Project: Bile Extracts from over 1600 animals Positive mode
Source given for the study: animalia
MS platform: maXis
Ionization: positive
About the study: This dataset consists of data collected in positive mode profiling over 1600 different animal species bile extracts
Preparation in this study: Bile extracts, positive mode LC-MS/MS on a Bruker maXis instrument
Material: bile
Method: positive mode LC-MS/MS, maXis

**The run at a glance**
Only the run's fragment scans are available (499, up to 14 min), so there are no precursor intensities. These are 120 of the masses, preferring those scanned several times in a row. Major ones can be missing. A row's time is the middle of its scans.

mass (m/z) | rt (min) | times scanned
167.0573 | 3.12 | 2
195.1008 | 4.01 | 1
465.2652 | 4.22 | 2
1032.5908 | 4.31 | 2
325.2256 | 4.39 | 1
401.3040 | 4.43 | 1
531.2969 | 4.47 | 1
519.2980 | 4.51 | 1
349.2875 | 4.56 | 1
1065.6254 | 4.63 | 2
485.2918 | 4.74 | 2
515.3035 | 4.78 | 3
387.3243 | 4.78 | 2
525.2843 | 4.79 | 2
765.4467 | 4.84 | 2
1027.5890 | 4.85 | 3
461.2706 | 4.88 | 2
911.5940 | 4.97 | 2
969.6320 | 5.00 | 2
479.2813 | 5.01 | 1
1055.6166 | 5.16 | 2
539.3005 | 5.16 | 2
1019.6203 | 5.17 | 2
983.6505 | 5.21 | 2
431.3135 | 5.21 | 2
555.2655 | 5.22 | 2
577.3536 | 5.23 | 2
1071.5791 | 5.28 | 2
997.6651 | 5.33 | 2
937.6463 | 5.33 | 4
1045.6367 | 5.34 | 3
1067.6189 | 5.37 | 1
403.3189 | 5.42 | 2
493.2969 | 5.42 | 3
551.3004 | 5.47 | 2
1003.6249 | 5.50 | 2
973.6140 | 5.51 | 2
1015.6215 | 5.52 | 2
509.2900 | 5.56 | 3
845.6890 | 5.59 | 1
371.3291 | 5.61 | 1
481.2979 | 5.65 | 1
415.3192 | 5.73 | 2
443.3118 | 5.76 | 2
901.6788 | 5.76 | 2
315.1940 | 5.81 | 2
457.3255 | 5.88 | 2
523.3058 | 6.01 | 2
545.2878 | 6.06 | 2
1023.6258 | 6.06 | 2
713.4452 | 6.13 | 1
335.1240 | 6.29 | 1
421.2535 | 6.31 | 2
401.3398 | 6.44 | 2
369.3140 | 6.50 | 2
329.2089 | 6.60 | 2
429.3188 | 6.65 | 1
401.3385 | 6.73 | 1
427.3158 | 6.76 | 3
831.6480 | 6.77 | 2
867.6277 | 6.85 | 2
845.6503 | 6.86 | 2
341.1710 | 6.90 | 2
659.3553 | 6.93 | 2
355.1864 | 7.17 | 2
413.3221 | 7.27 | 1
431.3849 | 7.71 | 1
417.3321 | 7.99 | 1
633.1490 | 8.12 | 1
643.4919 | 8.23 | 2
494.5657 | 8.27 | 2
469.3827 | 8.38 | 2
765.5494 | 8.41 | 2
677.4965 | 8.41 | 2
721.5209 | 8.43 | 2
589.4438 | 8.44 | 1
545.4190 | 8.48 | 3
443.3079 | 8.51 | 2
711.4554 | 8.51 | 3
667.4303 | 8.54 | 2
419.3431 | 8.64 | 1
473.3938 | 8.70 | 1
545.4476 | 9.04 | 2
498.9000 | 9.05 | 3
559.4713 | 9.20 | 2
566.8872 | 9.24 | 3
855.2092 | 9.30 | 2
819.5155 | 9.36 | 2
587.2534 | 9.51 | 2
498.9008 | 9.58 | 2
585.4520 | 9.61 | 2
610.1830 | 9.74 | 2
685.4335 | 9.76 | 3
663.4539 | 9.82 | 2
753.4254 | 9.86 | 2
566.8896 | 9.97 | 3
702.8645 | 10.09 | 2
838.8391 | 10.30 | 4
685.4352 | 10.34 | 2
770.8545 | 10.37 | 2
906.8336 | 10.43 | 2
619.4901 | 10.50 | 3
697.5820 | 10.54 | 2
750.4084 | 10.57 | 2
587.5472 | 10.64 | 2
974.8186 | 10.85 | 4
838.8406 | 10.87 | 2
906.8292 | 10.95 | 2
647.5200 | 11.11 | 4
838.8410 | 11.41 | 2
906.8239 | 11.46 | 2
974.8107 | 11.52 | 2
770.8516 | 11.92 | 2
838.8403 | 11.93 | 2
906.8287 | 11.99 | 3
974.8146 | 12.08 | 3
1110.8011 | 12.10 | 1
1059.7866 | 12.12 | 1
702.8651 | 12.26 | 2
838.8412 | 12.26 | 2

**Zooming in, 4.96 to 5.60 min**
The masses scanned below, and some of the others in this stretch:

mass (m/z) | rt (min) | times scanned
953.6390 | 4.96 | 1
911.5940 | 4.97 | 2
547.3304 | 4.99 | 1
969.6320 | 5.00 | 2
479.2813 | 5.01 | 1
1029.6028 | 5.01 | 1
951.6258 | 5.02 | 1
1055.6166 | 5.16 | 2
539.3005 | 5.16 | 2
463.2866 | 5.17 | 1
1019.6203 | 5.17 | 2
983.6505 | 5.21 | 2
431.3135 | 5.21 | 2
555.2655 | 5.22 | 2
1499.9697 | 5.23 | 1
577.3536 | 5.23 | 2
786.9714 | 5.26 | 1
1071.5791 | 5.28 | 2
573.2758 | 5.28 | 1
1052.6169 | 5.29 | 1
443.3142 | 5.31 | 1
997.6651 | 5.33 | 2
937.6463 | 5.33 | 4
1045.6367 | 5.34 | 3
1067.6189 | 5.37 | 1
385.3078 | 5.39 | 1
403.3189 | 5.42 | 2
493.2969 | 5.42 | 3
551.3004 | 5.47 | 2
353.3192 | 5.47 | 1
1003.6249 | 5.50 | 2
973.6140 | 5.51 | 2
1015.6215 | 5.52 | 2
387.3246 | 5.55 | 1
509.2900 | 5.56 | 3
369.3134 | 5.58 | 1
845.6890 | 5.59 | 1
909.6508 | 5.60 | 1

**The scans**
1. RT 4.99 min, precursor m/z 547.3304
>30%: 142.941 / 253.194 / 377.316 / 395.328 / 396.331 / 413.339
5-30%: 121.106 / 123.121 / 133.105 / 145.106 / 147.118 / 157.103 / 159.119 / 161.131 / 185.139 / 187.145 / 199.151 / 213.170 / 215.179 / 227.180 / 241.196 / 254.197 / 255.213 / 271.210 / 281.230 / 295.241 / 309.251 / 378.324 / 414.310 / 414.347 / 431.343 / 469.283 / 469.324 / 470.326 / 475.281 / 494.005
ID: Losses from the precursor: C6H6 to 469.283. Fragment formulas: 253.194 C19H25+, 227.180 C17H23+, 215.179 C16H23+. C28H51O8S+; most likely C28H50O8S as [M+H]+. No structure assigned. Some main peaks are unassigned, so the spectrum may be mixed.

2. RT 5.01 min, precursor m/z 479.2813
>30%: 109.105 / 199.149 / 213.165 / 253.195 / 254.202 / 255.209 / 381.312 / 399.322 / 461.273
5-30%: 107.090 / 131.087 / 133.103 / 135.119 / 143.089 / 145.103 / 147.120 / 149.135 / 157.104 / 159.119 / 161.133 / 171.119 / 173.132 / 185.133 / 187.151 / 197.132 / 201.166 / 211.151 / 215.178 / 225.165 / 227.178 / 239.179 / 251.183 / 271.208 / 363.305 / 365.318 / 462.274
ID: Losses from the precursor: H2O to 461.273. Best ion formula, uncertain: C27H43O5S+. Estimated probability 0.69.

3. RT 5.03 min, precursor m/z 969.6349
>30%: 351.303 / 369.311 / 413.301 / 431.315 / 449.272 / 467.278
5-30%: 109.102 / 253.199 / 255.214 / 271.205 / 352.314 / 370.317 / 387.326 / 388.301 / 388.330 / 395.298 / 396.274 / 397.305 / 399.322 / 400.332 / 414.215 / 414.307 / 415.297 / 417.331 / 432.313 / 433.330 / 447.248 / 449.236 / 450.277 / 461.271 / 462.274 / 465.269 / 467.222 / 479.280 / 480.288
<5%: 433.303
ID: Best ion formula, uncertain: C60H89O10+. This ion alone may not settle the call. Estimated probability 0.54.

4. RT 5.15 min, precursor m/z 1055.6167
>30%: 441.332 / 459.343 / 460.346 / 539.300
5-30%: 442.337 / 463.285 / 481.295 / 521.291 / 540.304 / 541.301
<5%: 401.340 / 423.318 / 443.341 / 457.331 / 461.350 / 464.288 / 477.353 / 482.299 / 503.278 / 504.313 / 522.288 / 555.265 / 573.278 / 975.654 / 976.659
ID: Best ion formula, uncertain: C54H96NaO14S2+. Estimated probability 0.65.

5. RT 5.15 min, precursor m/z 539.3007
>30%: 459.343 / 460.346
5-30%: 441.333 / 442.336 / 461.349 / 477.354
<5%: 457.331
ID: Losses from the precursor: SO3 to 459.343. Fragment formulas: 459.343 C27H48NaO4+, 441.333 C27H46NaO3+. C27H48NaO7S+; most likely C27H48O7S as [M+Na]+. No structure assigned. Estimated probability 0.87. Likely class: Steroids and steroid derivatives.

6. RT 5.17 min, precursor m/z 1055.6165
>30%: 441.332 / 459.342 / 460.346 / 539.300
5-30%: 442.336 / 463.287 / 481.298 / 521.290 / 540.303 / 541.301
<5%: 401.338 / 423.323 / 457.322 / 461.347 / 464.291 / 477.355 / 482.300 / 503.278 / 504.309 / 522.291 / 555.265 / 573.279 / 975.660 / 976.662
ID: Comes out with scan 5, and together they fit one molecule, C27H48O7S, as [M+Na]+ there and [2M+Na]+ here. That would make the ion C54H96NaO14S2+.

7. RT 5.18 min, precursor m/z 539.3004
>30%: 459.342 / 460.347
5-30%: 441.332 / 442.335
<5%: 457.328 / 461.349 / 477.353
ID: Losses from the precursor: SO3 to 459.342. Assigned ions: 459.342 C27H48NaO4+, 441.332 C27H46NaO3+. C27H48NaO7S+; most likely C27H48O7S as [M+Na]+. No structure assigned. Estimated probability 0.87. Likely class: Steroids and steroid derivatives.

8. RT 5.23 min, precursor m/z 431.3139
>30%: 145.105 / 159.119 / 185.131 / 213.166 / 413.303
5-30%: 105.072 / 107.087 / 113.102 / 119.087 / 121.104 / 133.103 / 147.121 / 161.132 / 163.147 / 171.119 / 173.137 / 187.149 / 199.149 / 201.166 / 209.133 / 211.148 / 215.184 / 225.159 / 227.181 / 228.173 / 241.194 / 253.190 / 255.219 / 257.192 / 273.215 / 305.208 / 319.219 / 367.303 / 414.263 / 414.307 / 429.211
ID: Losses from the precursor: H2O to 413.303. Assigned product ions: 413.303 C27H41O3+, 305.208 C19H29O3+, 185.131 C14H17+. Ion formula C27H43O4+; adduct and structure open. Some main peaks are unassigned, so the spectrum may be mixed.

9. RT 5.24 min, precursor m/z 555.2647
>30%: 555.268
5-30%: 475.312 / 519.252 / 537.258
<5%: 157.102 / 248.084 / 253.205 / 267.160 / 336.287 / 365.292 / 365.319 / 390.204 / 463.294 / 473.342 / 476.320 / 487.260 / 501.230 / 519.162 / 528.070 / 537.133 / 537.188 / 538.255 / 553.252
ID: Losses from the precursor: H2O to 537.258, 3 H2O to 501.230, SO3 to 475.312.

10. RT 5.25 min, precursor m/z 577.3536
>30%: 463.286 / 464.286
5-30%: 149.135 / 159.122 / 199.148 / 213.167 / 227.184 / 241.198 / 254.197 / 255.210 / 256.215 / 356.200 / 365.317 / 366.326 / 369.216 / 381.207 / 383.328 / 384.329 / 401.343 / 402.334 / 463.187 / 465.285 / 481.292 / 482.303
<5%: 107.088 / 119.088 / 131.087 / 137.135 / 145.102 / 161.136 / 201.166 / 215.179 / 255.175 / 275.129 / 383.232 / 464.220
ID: Best ion formula, uncertain: C28H54N2O8P+. This ion alone may not settle the call. Estimated probability 0.80.

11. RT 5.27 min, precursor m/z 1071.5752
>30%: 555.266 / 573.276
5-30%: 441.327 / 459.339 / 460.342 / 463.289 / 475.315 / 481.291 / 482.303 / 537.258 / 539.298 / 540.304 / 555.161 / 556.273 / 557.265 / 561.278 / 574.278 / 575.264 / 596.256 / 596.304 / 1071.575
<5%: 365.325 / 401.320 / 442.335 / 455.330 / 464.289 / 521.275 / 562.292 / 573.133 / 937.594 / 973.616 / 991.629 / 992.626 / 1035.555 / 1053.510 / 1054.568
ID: Best ion formula, uncertain: C54H96KO14S2+. This ion alone may not settle the call. Some main peaks are unassigned, so the spectrum may be mixed.

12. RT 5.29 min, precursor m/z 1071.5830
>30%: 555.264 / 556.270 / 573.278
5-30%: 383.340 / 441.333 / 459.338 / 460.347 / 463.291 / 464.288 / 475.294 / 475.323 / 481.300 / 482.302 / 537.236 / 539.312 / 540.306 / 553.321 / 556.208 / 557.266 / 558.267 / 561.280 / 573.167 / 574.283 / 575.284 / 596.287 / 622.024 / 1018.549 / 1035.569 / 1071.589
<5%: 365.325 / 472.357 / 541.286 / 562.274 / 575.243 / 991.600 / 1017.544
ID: Best ion formula, uncertain: C54H96KO14S2+. This ion alone may not settle the call. Some main peaks are unassigned, so the spectrum may be mixed.

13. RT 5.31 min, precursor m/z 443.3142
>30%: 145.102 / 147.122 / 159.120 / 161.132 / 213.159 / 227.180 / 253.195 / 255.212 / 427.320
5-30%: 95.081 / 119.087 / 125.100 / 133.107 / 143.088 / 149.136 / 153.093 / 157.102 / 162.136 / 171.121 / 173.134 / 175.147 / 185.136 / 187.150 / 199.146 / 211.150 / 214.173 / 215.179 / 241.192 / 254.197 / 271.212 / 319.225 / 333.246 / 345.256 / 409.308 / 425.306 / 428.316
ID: Losses from the precursor: H2O to 425.306. Fragments: 255.212 C19H27+, 145.102 C11H13+. Ion formula C28H43O4+; adduct and structure open.

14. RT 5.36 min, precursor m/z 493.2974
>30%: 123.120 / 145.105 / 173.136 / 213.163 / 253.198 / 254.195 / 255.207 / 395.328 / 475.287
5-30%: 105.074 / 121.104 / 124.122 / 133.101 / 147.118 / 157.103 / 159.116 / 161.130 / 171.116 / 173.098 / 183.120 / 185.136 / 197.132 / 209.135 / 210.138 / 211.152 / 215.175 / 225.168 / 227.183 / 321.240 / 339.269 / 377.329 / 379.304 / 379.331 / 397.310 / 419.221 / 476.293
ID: Losses from the precursor: H2O to 475.287. Small ions: 133.101 C10H13+.

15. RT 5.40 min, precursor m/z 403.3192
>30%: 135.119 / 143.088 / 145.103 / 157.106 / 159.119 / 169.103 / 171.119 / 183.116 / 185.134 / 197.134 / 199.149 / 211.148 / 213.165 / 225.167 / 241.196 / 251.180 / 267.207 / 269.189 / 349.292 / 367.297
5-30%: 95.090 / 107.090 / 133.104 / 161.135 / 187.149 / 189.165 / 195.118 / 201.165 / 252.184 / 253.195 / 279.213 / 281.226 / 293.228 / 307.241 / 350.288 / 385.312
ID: Losses from the precursor: 2 H2O to 367.297. Ion formula C26H43O3+; adduct and structure open. This ion alone may not settle the call. Some main peaks are unassigned, so the spectrum may be mixed.

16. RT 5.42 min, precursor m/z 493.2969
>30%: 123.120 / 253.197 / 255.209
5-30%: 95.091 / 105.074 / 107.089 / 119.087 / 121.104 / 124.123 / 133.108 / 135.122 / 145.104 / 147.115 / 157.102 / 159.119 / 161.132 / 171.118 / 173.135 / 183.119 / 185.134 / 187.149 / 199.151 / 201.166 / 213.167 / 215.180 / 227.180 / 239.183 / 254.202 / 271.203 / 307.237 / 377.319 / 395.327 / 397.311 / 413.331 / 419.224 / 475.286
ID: Losses from the precursor: H2O to 475.286. Best ion formula, uncertain: C28H45O5S+. Estimated probability 0.69.

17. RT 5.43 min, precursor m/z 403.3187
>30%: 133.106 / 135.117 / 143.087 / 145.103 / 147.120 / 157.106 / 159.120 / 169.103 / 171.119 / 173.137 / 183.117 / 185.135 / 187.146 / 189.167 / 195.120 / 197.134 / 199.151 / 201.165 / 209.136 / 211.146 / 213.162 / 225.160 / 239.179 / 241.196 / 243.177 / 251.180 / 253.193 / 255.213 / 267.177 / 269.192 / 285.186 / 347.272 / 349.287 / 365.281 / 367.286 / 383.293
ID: Losses from the precursor: 3 H2O to 349.287. Assigned product ions: 349.287 C26H37+, 201.165 C15H21+. Best ion formula, uncertain: C26H43O3+. Some main peaks are unassigned, so the spectrum may be mixed.

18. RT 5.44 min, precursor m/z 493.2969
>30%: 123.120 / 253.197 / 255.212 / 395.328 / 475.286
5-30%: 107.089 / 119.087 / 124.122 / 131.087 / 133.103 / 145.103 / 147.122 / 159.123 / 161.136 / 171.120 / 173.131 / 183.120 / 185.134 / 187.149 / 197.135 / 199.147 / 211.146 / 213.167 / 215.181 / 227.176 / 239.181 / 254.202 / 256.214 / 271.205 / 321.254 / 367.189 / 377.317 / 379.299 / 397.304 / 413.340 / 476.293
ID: Losses from the precursor: H2O to 475.286, SO3 to 413.340. Best ion formula, uncertain: C28H45O5S+. Estimated probability 0.69.

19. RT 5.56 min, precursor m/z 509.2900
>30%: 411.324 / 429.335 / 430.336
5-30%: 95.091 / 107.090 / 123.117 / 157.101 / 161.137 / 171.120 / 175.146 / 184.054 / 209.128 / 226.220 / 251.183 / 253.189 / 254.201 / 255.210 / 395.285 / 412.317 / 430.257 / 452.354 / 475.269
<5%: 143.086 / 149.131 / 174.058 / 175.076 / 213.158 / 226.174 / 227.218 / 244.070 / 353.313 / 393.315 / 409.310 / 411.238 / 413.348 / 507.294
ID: Losses from the precursor: SO3 to 429.335. C26H46NaO6S+; most likely C26H46O6S as [M+Na]+. No structure assigned. Estimated probability 0.78.

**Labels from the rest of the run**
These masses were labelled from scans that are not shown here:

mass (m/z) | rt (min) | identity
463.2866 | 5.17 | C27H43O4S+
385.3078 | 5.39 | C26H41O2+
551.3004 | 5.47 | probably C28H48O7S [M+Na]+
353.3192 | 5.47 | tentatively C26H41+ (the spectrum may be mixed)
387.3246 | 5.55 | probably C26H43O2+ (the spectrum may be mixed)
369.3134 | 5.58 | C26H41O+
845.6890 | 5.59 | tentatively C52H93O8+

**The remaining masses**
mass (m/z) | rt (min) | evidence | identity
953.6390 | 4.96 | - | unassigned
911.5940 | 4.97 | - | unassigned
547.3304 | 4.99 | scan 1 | probably C28H50O8S [M+H]+ (the spectrum may be mixed)
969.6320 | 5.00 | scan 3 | tentatively C60H89O10+
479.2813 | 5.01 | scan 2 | tentatively C27H43O5S+
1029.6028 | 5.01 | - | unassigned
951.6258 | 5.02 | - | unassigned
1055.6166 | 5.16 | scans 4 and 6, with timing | probably [2M+Na]+ of the molecule that gives 539.3005 (C27H48O7S)
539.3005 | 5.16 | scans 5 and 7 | probably C27H48O7S [M+Na]+
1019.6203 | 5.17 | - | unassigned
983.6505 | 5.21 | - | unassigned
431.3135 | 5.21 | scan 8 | probably C27H43O4+ (the spectrum may be mixed)
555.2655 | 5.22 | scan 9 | unassigned
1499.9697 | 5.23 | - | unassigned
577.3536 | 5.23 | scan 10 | tentatively C28H54N2O8P+
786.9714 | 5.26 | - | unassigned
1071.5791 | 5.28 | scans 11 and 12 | tentatively C54H96KO14S2+ (the spectrum may be mixed)
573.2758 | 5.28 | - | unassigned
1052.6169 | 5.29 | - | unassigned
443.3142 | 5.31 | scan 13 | probably C28H43O4+
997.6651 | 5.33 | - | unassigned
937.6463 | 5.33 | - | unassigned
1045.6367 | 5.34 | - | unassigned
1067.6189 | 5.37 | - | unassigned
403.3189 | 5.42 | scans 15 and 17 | probably C26H43O3+ (the spectrum may be mixed)
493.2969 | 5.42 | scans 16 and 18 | tentatively C28H45O5S+
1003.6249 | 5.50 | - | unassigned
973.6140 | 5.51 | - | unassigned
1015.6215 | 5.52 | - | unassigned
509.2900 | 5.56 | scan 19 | probably C26H46O6S [M+Na]+
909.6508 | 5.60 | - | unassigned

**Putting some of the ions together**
- At 5.16 min, 2 masses probably come from one molecule, C27H48O7S: 539.3005 [M+Na]+ and 1055.6166 [2M+Na]+.